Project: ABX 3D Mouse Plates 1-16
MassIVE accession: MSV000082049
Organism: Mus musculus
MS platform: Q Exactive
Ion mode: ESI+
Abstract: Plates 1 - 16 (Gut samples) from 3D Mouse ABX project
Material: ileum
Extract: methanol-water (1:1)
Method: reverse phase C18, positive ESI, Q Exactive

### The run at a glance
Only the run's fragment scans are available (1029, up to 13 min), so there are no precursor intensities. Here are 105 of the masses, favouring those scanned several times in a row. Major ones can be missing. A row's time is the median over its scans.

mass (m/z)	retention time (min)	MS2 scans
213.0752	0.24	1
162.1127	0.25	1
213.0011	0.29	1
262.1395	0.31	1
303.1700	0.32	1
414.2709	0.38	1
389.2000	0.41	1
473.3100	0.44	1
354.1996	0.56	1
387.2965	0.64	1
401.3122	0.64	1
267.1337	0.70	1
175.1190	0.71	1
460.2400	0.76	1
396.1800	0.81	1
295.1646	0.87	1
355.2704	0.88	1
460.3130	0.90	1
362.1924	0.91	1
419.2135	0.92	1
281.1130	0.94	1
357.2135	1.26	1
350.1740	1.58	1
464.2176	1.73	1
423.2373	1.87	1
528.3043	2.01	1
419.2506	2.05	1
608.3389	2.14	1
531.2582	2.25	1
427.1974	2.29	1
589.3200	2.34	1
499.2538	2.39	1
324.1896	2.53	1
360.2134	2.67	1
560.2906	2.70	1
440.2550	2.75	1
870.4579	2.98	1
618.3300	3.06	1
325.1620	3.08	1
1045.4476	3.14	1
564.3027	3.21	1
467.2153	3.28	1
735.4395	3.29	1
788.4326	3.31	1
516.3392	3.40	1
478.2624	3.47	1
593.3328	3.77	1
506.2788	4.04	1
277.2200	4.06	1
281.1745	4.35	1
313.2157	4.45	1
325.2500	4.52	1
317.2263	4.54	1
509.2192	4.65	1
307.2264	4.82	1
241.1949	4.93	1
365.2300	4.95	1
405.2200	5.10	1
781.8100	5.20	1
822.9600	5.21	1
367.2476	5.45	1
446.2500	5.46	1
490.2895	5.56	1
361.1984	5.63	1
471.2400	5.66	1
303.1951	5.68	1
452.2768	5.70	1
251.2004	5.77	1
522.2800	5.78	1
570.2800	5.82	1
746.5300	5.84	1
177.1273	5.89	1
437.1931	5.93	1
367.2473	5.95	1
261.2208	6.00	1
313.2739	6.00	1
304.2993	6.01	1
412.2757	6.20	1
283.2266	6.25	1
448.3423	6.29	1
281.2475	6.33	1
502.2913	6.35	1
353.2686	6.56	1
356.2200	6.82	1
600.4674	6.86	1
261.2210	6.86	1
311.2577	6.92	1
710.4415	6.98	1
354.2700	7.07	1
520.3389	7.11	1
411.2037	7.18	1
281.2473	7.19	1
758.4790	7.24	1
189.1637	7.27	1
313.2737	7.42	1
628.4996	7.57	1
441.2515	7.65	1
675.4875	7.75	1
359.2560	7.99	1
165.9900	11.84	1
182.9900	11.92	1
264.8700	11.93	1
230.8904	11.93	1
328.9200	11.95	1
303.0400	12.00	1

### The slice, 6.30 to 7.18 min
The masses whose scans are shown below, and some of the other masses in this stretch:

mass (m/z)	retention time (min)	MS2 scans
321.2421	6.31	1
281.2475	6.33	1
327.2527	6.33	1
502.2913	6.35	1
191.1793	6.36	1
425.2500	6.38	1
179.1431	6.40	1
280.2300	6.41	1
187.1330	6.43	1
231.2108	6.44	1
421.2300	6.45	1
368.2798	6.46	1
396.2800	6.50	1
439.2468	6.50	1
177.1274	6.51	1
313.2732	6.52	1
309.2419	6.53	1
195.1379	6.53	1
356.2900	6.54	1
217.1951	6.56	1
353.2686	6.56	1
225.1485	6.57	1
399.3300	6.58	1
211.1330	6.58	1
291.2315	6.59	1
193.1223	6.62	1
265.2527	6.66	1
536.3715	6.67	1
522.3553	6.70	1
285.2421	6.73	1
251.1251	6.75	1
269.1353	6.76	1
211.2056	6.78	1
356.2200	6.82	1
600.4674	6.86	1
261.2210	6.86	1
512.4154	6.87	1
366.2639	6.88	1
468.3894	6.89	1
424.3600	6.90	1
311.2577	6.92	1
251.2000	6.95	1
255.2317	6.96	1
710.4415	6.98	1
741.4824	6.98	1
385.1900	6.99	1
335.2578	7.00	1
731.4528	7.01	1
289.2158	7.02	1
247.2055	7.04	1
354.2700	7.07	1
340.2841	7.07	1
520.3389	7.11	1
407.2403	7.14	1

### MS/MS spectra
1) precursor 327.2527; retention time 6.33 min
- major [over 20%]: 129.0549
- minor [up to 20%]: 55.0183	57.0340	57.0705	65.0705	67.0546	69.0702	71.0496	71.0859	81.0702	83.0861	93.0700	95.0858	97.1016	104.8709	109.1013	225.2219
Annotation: Tentative composition C19H35O4+. Another ion of the same compound would help confirm this.
Annotated peaks:
55.0183 = C3H3O+
57.0340 = C3H5O+
57.0705 = C4H9+
67.0546 = C5H7+
69.0702 = C5H9+
71.0496 = C4H7O+
71.0859 = C5H11+
81.0702 = C6H9+
83.0861 = C6H11+
93.0700 = C7H9+
95.0858 = C7H11+
97.1016 = C7H13+
109.1013 = C8H13+
129.0549 = C6H9O3+ (loss of C13H26O)
225.2219 = C15H29O+ (loss of C4H6O3)

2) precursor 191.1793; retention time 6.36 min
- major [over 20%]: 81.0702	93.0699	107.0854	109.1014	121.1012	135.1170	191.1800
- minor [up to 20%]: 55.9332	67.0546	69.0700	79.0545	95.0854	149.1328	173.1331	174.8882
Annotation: The ion is C14H23+.
Annotated peaks:
67.0546 = C5H7+ (loss of C9H16)
69.0700 = C5H9+ (loss of C9H14)
79.0545 = C6H7+ (loss of C8H16)
81.0702 = C6H9+ (loss of C8H14)
93.0699 = C7H9+ (loss of C7H14)
95.0854 = C7H11+ (loss of C7H12)
107.0854 = C8H11+ (loss of C6H12)
109.1014 = C8H13+ (loss of C6H10)
121.1012 = C9H13+ (loss of C5H10)
135.1170 = C10H15+ (loss of C4H8)
149.1328 = C11H17+ (loss of C3H6)
191.1800 = C14H23+ precursor

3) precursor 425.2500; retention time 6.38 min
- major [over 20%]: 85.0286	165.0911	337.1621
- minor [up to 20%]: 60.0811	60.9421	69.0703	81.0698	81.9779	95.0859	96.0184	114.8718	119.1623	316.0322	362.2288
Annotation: Fragments with one fitting formula: 95.0859 C7H11+, 85.0286 C4H5O2+, 81.0698 C6H9+, 69.0703 C5H9+, 60.0811 C3H10N+. Formula candidates: C18H37N2O9+, score 0.15. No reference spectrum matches.

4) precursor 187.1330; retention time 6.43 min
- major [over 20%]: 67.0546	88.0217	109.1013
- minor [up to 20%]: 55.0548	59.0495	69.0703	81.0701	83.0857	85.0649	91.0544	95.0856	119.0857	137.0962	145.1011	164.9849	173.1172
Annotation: Ion C10H19O3+, likely [M+H]+ of C10H18O3; structure open.
Possible structures for C10H18O3 [M+H]+ (probability):
Methyl 9-oxononanoate, COC(=O)CCCCCCCC=O (33%)
not listed (67%)
Annotated peaks:
55.0548 = C4H7+ (loss of C6H12O3)
67.0546 = C5H7+ (loss of C5H12O3)
81.0701 = C6H9+ (loss of C4H10O3)
83.0857 = C6H11+ (loss of C4H8O3)
95.0856 = C7H11+ (loss of C3H8O3)
109.1013 = C8H13+ (loss of C2H6O3)
119.0857 = C9H11+
173.1172 = C9H17O3+ (loss of CH2)

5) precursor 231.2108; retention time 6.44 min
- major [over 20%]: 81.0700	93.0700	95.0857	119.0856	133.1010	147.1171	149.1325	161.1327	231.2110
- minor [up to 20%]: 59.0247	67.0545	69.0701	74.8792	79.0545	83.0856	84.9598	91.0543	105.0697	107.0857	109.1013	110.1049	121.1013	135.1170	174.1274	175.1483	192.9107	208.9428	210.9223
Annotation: The ion is C17H27+.
Annotated peaks:
67.0545 = C5H7+ (loss of C12H20)
69.0701 = C5H9+ (loss of C12H18)
79.0545 = C6H7+ (loss of C11H20)
81.0700 = C6H9+ (loss of C11H18)
83.0856 = C6H11+ (loss of C11H16)
91.0543 = C7H7+ (loss of C10H20)
93.0700 = C7H9+ (loss of C10H18)
95.0857 = C7H11+ (loss of C10H16)
105.0697 = C8H9+ (loss of C9H18)
107.0857 = C8H11+ (loss of C9H16)
109.1013 = C8H13+ (loss of C9H14)
119.0856 = C9H11+ (loss of C8H16)
121.1013 = C9H13+ (loss of C8H14)
133.1010 = C10H13+ (loss of C7H14)
135.1170 = C10H15+ (loss of C7H12)
147.1171 = C11H15+ (loss of C6H12)
149.1325 = C11H17+ (loss of C6H10)
161.1327 = C12H17+ (loss of C5H10)
175.1483 = C13H19+ (loss of C4H8)
231.2110 = C17H27+ precursor

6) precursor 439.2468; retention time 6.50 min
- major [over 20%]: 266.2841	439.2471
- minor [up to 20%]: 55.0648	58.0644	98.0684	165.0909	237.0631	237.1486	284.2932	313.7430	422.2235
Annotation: Formula candidates: C22H36ClN4O3+, score 0.12. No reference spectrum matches.

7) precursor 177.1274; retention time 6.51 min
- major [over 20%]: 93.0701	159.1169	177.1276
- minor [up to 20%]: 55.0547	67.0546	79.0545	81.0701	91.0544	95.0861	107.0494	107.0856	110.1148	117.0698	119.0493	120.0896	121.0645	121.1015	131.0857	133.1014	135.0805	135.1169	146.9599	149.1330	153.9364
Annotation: The ion is C12H17O+.
Annotated peaks:
55.0547 = C4H7+ (loss of C8H10O)
67.0546 = C5H7+ (loss of C7H10O)
79.0545 = C6H7+ (loss of C6H10O)
81.0701 = C6H9+ (loss of C6H8O)
91.0544 = C7H7+ (loss of C5H10O)
93.0701 = C7H9+ (loss of C5H8O)
95.0861 = C7H11+ (loss of C5H6O)
107.0494 = C7H7O+ (loss of C5H10)
107.0856 = C8H11+ (loss of C4H6O)
117.0698 = C9H9+ (loss of C3H8O)
119.0493 = C8H7O+ (loss of C4H10)
121.0645 = C8H9O+ (loss of C4H8)
121.1015 = C9H13+ (loss of C3H4O)
131.0857 = C10H11+ (loss of C2H6O)
133.1014 = C10H13+ (loss of C2H4O)
135.0805 = C9H11O+ (loss of C3H6)
135.1169 = C10H15+ (loss of C2H2O)
149.1330 = C11H17+ (loss of CO)
159.1169 = C12H15+ (loss of H2O)
177.1276 = C12H17O+ precursor

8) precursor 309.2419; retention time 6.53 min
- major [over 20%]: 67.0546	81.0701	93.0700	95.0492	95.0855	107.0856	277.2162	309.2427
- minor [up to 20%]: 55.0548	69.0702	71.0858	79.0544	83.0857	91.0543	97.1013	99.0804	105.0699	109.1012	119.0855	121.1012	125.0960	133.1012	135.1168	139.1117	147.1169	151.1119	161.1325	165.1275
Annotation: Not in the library, but it fragments like FA 18:3;O offset by +14.0157 = +CH2. Formula C19H32O3, [M+H]+. Likely change: one more CH2 (methylated form or homolog). The formula is firmer than the structure.
Annotated peaks:
55.0548 = C4H7+
67.0546 = C5H7+
69.0702 = C5H9+
71.0858 = C5H11+
79.0544 = C6H7+
81.0701 = C6H9+
83.0857 = C6H11+
91.0543 = C7H7+
93.0700 = C7H9+
95.0492 = C6H7O+
95.0855 = C7H11+
97.1013 = C7H13+
99.0804 = C6H11O+
105.0699 = C8H9+
107.0856 = C8H11+
109.1012 = C8H13+
119.0855 = C9H11+ (loss of C10H22O3)
121.1012 = C9H13+ (loss of C10H20O3)
125.0960 = C8H13O+ (loss of C11H20O2)
133.1012 = C10H13+ (loss of C9H20O3)
135.1168 = C10H15+ (loss of C9H18O3)
139.1117 = C9H15O+ (loss of C10H18O2)
147.1169 = C11H15+ (loss of C8H18O3)
151.1119 = C10H15O+ (loss of C9H18O2)
161.1325 = C12H17+ (loss of C7H16O3)
165.1275 = C11H17O+ (loss of C8H16O2)
277.2162 = C18H29O2+ (loss of CH4O)
309.2427 = C19H33O3+ precursor

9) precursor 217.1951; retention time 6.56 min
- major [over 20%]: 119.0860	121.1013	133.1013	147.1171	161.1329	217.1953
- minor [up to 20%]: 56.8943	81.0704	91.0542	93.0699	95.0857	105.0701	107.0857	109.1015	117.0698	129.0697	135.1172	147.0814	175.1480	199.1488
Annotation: The ion is C16H25+.
Annotated peaks:
81.0704 = C6H9+ (loss of C10H16)
91.0542 = C7H7+ (loss of C9H18)
93.0699 = C7H9+ (loss of C9H16)
95.0857 = C7H11+ (loss of C9H14)
105.0701 = C8H9+ (loss of C8H16)
107.0857 = C8H11+ (loss of C8H14)
109.1015 = C8H13+ (loss of C8H12)
117.0698 = C9H9+ (loss of C7H16)
119.0860 = C9H11+ (loss of C7H14)
121.1013 = C9H13+ (loss of C7H12)
133.1013 = C10H13+ (loss of C6H12)
135.1172 = C10H15+ (loss of C6H10)
147.1171 = C11H15+ (loss of C5H10)
161.1329 = C12H17+ (loss of C4H8)
175.1480 = C13H19+ (loss of C3H6)
217.1953 = C16H25+ precursor

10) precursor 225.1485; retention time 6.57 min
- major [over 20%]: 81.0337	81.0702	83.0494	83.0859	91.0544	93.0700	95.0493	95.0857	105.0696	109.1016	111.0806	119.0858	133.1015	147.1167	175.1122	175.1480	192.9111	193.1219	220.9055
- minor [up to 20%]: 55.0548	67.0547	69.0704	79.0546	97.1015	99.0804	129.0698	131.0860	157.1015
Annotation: Ion C13H21O3+, likely [M+H]+ of C13H20O3; structure open.
Possible structures for C13H20O3 [M+H]+ (probability):
methyl 8-(furan-2-yl)octanoate, COC(=O)CCCCCCCc1ccco1 (46%)
1-(furan-2-yl)-6-methoxy-6-methylheptan-3-one, COC(C)(C)CCC(=O)CCc1ccco1 (4%)
not listed (50%)
Annotated peaks:
55.0548 = C4H7+ (loss of C9H14O3)
67.0547 = C5H7+ (loss of C8H14O3)
69.0704 = C5H9+ (loss of C8H12O3)
79.0546 = C6H7+ (loss of C7H14O3)
81.0337 = C5H5O+ (loss of C8H16O2)
81.0702 = C6H9+ (loss of C7H12O3)
83.0494 = C5H7O+ (loss of C8H14O2)
83.0859 = C6H11+ (loss of C7H10O3)
91.0544 = C7H7+ (loss of C6H14O3)
93.0700 = C7H9+ (loss of C6H12O3)
95.0493 = C6H7O+ (loss of C7H14O2)
95.0857 = C7H11+ (loss of C6H10O3)
97.1015 = C7H13+ (loss of C6H8O3)
99.0804 = C6H11O+ (loss of C7H10O2)
105.0696 = C8H9+ (loss of C5H12O3)
109.1016 = C8H13+ (loss of C5H8O3)
111.0806 = C7H11O+ (loss of C6H10O2)
119.0858 = C9H11+ (loss of C4H10O3)
129.0698 = C10H9+
131.0860 = C10H11+
133.1015 = C10H13+ (loss of C3H8O3)
147.1167 = C11H15+ (loss of C2H6O3)
157.1015 = C12H13+
175.1122 = C12H15O+
193.1219 = C12H17O2+ (loss of CH4O)

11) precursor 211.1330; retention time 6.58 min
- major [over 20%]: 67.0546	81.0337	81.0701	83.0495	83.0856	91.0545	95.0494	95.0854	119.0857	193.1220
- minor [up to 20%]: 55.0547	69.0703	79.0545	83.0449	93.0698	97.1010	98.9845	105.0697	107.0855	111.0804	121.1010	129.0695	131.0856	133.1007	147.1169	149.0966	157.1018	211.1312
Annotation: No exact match. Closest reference: Dodecanedioic acid, O=C(O)CCCCCCCCCCC(=O)O ([M+H-H2O]+ 213.1485), shifted by -2.0157 (-H2). Ion formula C12H19O3+. The scaffold is a hypothesis.
Annotated peaks:
55.0547 = C4H7+ (loss of C8H12O3)
67.0546 = C5H7+ (loss of C7H12O3)
69.0703 = C5H9+ (loss of C7H10O3)
79.0545 = C6H7+ (loss of C6H12O3)
81.0337 = C5H5O+ (loss of C7H14O2)
81.0701 = C6H9+ (loss of C6H10O3)
83.0495 = C5H7O+ (loss of C7H12O2)
83.0856 = C6H11+ (loss of C6H8O3)
91.0545 = C7H7+ (loss of C5H12O3)
93.0698 = C7H9+ (loss of C5H10O3)
95.0494 = C6H7O+ (loss of C6H12O2)
95.0854 = C7H11+ (loss of C5H8O3)
97.1010 = C7H13+ (loss of C5H6O3)
105.0697 = C8H9+ (loss of C4H10O3)
107.0855 = C8H11+ (loss of C4H8O3)
111.0804 = C7H11O+ (loss of C5H8O2)
119.0857 = C9H11+ (loss of C3H8O3)
121.1010 = C9H13+ (loss of C3H6O3)
129.0695 = C10H9+
131.0856 = C10H11+
133.1007 = C10H13+ (loss of C2H6O3)
147.1169 = C11H15+ (loss of CH2O2 + H2O)
149.0966 = C10H13O+ (loss of C2H6O2)
157.1018 = C12H13+ (loss of 3 H2O)
211.1312 = C12H19O3+ precursor

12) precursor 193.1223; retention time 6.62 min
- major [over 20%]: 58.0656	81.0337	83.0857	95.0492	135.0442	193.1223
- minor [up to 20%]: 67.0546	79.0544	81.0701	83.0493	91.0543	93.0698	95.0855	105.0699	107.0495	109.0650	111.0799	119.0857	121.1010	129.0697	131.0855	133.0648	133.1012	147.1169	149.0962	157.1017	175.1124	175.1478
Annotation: The ion is C12H17O2+. Possibly formed in the source.
Annotated peaks:
67.0546 = C5H7+ (loss of C7H10O2)
79.0544 = C6H7+ (loss of C6H10O2)
81.0337 = C5H5O+ (loss of C7H12O)
81.0701 = C6H9+ (loss of C6H8O2)
83.0493 = C5H7O+ (loss of C7H10O)
83.0857 = C6H11+ (loss of C6H6O2)
91.0543 = C7H7+ (loss of C5H10O2)
93.0698 = C7H9+ (loss of C5H8O2)
95.0492 = C6H7O+ (loss of C6H10O)
95.0855 = C7H11+ (loss of C5H6O2)
105.0699 = C8H9+ (loss of C4H8O2)
107.0495 = C7H7O+ (loss of C5H10O)
109.0650 = C7H9O+ (loss of C5H8O)
111.0799 = C7H11O+ (loss of C5H6O)
119.0857 = C9H11+ (loss of C3H6O2)
121.1010 = C9H13+ (loss of C3H4O2)
129.0697 = C10H9+
131.0855 = C10H11+ (loss of C2H6O2)
133.0648 = C9H9O+ (loss of C3H8O)
133.1012 = C10H13+ (loss of C2H4O2)
135.0442 = C8H7O2+ (loss of C4H10)
147.1169 = C11H15+ (loss of CH2O2)
157.1017 = C12H13+ (loss of 2 H2O)
175.1124 = C12H15O+ (loss of H2O)
193.1223 = C12H17O2+ precursor

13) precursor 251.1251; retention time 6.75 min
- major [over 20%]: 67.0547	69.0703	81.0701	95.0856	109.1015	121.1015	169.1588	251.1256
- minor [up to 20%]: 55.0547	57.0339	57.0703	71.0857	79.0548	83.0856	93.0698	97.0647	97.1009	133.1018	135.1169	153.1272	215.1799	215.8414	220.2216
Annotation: Ion C12H20NaO4+, likely [M+Na]+ of C12H20O4; structure open.
Annotated peaks:
55.0547 = C4H7+ (loss of C8H13NaO4)
57.0339 = C3H5O+ (loss of C9H15NaO3)
57.0703 = C4H9+ (loss of C8H11NaO4)
67.0547 = C5H7+ (loss of C7H13NaO4)
69.0703 = C5H9+ (loss of C7H11NaO4)
71.0857 = C5H11+ (loss of C7H9NaO4)
79.0548 = C6H7+ (loss of C6H13NaO4)
81.0701 = C6H9+ (loss of C6H11NaO4)
83.0856 = C6H11+ (loss of C6H9NaO4)
93.0698 = C7H9+ (loss of C5H11NaO4)
95.0856 = C7H11+ (loss of C5H9NaO4)
97.0647 = C6H9O+ (loss of C6H11NaO3)
97.1009 = C7H13+ (loss of C5H7NaO4)
109.1015 = C8H13+ (loss of C4H7NaO4)
121.1015 = C9H13+ (loss of C3H7NaO4)
133.1018 = C10H13+
135.1169 = C10H15+ (loss of C2H5NaO4)
153.1272 = C10H17O+ (loss of C2H3NaO3)
251.1256 = C12H20NaO4+ precursor

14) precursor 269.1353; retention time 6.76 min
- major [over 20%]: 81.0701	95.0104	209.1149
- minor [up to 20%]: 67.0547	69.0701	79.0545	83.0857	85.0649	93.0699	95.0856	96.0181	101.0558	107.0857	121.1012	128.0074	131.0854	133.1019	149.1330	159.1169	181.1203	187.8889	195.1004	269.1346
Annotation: Ion C12H22NaO5+, likely [M+Na]+ of C12H22O5; structure open.
Annotated peaks:
67.0547 = C5H7+
69.0701 = C5H9+
79.0545 = C6H7+
81.0701 = C6H9+ (loss of C6H13NaO5)
83.0857 = C6H11+ (loss of C6H11NaO5)
85.0649 = C5H9O+ (loss of C7H13NaO4)
93.0699 = C7H9+
95.0104 = C3H4NaO2+ (loss of C9H18O3)
95.0856 = C7H11+ (loss of C5H11NaO5)
107.0857 = C8H11+
121.1012 = C9H13+
131.0854 = C10H11+
133.1019 = C10H13+
149.1330 = C11H17+
181.1203 = C9H18NaO2+ (loss of C3H4O3)
209.1149 = C10H18NaO3+ (loss of C2H4O2)
269.1346 = C12H22NaO5+ precursor

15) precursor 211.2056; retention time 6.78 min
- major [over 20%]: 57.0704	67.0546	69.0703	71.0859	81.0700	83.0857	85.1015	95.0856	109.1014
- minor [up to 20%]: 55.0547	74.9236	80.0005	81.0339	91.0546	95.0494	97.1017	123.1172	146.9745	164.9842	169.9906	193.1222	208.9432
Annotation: The ion is C14H27O+. Likely class: Fatty Acyls.
Annotated peaks:
55.0547 = C4H7+ (loss of C10H20O)
57.0704 = C4H9+ (loss of C10H18O)
67.0546 = C5H7+ (loss of C9H20O)
69.0703 = C5H9+ (loss of C9H18O)
71.0859 = C5H11+ (loss of C9H16O)
81.0700 = C6H9+ (loss of C8H18O)
83.0857 = C6H11+ (loss of C8H16O)
85.1015 = C6H13+ (loss of C8H14O)
95.0856 = C7H11+ (loss of C7H16O)
97.1017 = C7H13+ (loss of C7H14O)
109.1014 = C8H13+ (loss of C6H14O)
123.1172 = C9H15+ (loss of C5H12O)

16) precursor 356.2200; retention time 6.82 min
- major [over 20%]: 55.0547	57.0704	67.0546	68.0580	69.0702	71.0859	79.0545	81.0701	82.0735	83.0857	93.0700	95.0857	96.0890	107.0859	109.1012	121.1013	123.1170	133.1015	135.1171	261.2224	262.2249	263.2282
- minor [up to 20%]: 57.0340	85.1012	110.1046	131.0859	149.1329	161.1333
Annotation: Fragments with one fitting formula: 161.1333 C12H17+, 149.1329 C11H17+, 135.1171 C10H15+, 133.1015 C10H13+, 131.0859 C10H11+, 123.1170 C9H15+, 121.1013 C9H13+, 109.1012 C8H13+, 107.0859 C8H11+, 95.0857 C7H11+, 93.0700 C7H9+, 85.1012 C6H13+, 83.0857 C6H11+, 81.0701 C6H9+, 79.0545 C6H7+, 71.0859 C5H11+, 69.0702 C5H9+, 67.0546 C5H7+, 57.0704 C4H9+, 57.0340 C3H5O+, 55.0547 C4H7+. Formula: undetermined. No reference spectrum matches.

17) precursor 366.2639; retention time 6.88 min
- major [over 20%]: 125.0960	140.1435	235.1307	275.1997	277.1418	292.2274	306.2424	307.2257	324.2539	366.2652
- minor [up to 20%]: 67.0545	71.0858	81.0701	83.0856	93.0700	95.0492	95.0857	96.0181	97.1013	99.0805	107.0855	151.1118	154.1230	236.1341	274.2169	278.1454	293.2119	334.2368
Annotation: The ion is C21H36NO4+.
Annotated peaks:
67.0545 = C5H7+
71.0858 = C5H11+
81.0701 = C6H9+
83.0856 = C6H11+
93.0700 = C7H9+
95.0492 = C6H7O+
95.0857 = C7H11+
97.1013 = C7H13+
99.0805 = C6H11O+
107.0855 = C8H11+
125.0960 = C8H13O+
140.1435 = C9H18N+
151.1118 = C10H15O+
154.1230 = C9H16NO+
274.2169 = C18H28NO+ (loss of C3H8O3)
275.1997 = C18H27O2+ (loss of C3H9NO2)
292.2274 = C18H30NO2+ (loss of C3H6O2)
293.2119 = C18H29O3+ (loss of C3H7NO)
306.2424 = C19H32NO2+ (loss of C2H4O2)
307.2257 = C19H31O3+ (loss of C2H5NO)
324.2539 = C19H34NO3+ (loss of C2H2O)
334.2368 = C20H32NO3+ (loss of CH4O)
366.2652 = C21H36NO4+ precursor

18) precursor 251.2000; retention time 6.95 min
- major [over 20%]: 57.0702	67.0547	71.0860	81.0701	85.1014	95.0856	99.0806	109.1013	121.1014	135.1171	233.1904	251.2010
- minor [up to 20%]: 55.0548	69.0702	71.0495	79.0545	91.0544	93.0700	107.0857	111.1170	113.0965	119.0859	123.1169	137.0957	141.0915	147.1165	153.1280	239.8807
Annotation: The ion is C16H27O2+.
Annotated peaks:
55.0548 = C4H7+ (loss of C12H20O2)
57.0702 = C4H9+ (loss of C12H18O2)
67.0547 = C5H7+ (loss of C11H20O2)
69.0702 = C5H9+ (loss of C11H18O2)
71.0495 = C4H7O+ (loss of C12H20O)
71.0860 = C5H11+ (loss of C11H16O2)
79.0545 = C6H7+ (loss of C10H20O2)
81.0701 = C6H9+ (loss of C10H18O2)
85.1014 = C6H13+ (loss of C10H14O2)
91.0544 = C7H7+ (loss of C9H20O2)
93.0700 = C7H9+ (loss of C9H18O2)
95.0856 = C7H11+ (loss of C9H16O2)
99.0806 = C6H11O+ (loss of C10H16O)
107.0857 = C8H11+ (loss of C8H16O2)
109.1013 = C8H13+ (loss of C8H14O2)
111.1170 = C8H15+ (loss of C8H12O2)
113.0965 = C7H13O+ (loss of C9H14O)
119.0859 = C9H11+ (loss of C7H16O2)
121.1014 = C9H13+ (loss of C7H14O2)
123.1169 = C9H15+ (loss of C7H12O2)
135.1171 = C10H15+ (loss of C6H12O2)
137.0957 = C9H13O+ (loss of C7H14O)
141.0915 = C8H13O2+ (loss of C8H14)
147.1165 = C11H15+ (loss of C5H12O2)
153.1280 = C10H17O+ (loss of C6H10O)
233.1904 = C16H25O+ (loss of H2O)
251.2010 = C16H27O2+ precursor

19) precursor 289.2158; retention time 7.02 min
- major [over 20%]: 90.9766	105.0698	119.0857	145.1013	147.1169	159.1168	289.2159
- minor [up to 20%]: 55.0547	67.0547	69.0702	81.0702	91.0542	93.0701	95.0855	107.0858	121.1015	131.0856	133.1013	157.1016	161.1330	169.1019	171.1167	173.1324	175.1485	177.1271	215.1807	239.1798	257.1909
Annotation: The ion is C19H29O2+.
Annotated peaks:
55.0547 = C4H7+
67.0547 = C5H7+
69.0702 = C5H9+
81.0702 = C6H9+
91.0542 = C7H7+ (loss of C12H22O2)
93.0701 = C7H9+ (loss of C12H20O2)
95.0855 = C7H11+ (loss of C12H18O2)
105.0698 = C8H9+ (loss of C11H20O2)
107.0858 = C8H11+ (loss of C11H18O2)
119.0857 = C9H11+ (loss of C10H18O2)
121.1015 = C9H13+ (loss of C10H16O2)
131.0856 = C10H11+ (loss of C9H18O2)
133.1013 = C10H13+ (loss of C9H16O2)
145.1013 = C11H13+ (loss of C8H16O2)
147.1169 = C11H15+ (loss of C8H14O2)
157.1016 = C12H13+ (loss of C7H16O2)
159.1168 = C12H15+ (loss of C7H14O2)
161.1330 = C12H17+ (loss of C7H12O2)
171.1167 = C13H15+ (loss of C6H14O2)
173.1324 = C13H17+ (loss of C6H12O2)
175.1485 = C13H19+ (loss of C6H10O2)
177.1271 = C12H17O+ (loss of C7H12O)
239.1798 = C18H23+
257.1909 = C18H25O+ (loss of CH4O)
289.2159 = C19H29O2+ precursor

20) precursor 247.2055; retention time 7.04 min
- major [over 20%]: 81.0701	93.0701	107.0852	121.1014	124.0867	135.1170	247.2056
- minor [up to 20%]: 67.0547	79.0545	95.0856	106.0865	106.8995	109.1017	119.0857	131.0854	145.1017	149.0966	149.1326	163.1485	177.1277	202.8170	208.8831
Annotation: The ion is C17H27O+.
Annotated peaks:
67.0547 = C5H7+ (loss of C12H20O)
79.0545 = C6H7+ (loss of C11H20O)
81.0701 = C6H9+ (loss of C11H18O)
93.0701 = C7H9+ (loss of C10H18O)
95.0856 = C7H11+ (loss of C10H16O)
107.0852 = C8H11+ (loss of C9H16O)
109.1017 = C8H13+ (loss of C9H14O)
119.0857 = C9H11+ (loss of C8H16O)
121.1014 = C9H13+ (loss of C8H14O)
131.0854 = C10H11+ (loss of C7H16O)
135.1170 = C10H15+ (loss of C7H12O)
145.1017 = C11H13+ (loss of C6H14O)
149.0966 = C10H13O+ (loss of C7H14)
149.1326 = C11H17+ (loss of C6H10O)
163.1485 = C12H19+ (loss of C5H8O)
177.1277 = C12H17O+ (loss of C5H10)
247.2056 = C17H27O+ precursor

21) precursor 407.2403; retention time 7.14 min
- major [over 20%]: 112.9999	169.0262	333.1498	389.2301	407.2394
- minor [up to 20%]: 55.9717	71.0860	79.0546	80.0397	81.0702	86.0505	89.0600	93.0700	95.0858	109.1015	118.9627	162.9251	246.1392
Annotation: Precursor loses H2O to 389.2301. Fragments with one fitting formula: 109.1015 C8H13+, 95.0858 C7H11+, 93.0700 C7H9+, 89.0600 C4H9O2+, 81.0702 C6H9+, 79.0546 C6H7+, 71.0860 C5H11+. Formula: undetermined. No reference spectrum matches.

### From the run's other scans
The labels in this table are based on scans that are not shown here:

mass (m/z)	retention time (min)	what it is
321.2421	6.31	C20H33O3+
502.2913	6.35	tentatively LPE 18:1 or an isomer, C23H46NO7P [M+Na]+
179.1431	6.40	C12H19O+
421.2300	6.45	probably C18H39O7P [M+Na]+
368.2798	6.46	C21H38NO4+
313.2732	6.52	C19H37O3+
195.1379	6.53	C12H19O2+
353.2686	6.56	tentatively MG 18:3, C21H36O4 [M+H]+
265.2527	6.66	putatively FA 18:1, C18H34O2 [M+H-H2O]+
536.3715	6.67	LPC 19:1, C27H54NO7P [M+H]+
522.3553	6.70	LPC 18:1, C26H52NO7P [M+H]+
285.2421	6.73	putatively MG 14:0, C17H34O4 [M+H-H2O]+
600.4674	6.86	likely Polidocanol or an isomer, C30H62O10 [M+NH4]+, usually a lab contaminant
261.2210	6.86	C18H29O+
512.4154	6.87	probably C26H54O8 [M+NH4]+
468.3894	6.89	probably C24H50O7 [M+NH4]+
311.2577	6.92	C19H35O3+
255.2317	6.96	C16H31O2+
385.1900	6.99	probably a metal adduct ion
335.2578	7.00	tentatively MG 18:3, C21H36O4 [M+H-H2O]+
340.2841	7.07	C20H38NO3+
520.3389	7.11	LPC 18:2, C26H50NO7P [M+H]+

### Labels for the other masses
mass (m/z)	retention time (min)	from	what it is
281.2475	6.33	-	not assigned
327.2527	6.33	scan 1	tentatively C19H35O4+
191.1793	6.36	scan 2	C14H23+
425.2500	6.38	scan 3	not assigned
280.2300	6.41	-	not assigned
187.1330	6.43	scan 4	probably C10H18O3 [M+H]+
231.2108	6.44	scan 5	C17H27+
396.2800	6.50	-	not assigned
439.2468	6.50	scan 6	not assigned
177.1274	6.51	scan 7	C12H17O+
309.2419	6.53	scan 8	probably C19H32O3 [M+H]+
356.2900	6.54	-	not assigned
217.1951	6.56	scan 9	C16H25+
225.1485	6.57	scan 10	probably C13H20O3 [M+H]+
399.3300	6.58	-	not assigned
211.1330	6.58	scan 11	C12H19O3+
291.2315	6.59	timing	probably [M+H-H2O]+ of the molecule that gives 309.2419 (C19H32O3)
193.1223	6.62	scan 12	C12H17O2+
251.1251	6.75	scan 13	probably C12H20O4 [M+Na]+
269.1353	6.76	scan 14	probably C12H22O5 [M+Na]+
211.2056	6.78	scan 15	C14H27O+
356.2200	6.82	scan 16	not assigned
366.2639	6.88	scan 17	C21H36NO4+
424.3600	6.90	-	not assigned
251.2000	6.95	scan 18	C16H27O2+
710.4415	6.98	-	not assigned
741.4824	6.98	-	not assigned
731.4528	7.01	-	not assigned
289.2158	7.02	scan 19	C19H29O2+
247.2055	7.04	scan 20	C17H27O+
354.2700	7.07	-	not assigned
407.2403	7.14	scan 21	not assigned

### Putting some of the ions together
- At 6.53 min, 2 masses probably come from one molecule, C19H32O3: 309.2419 [M+H]+ and 291.2315 [M+H-H2O]+.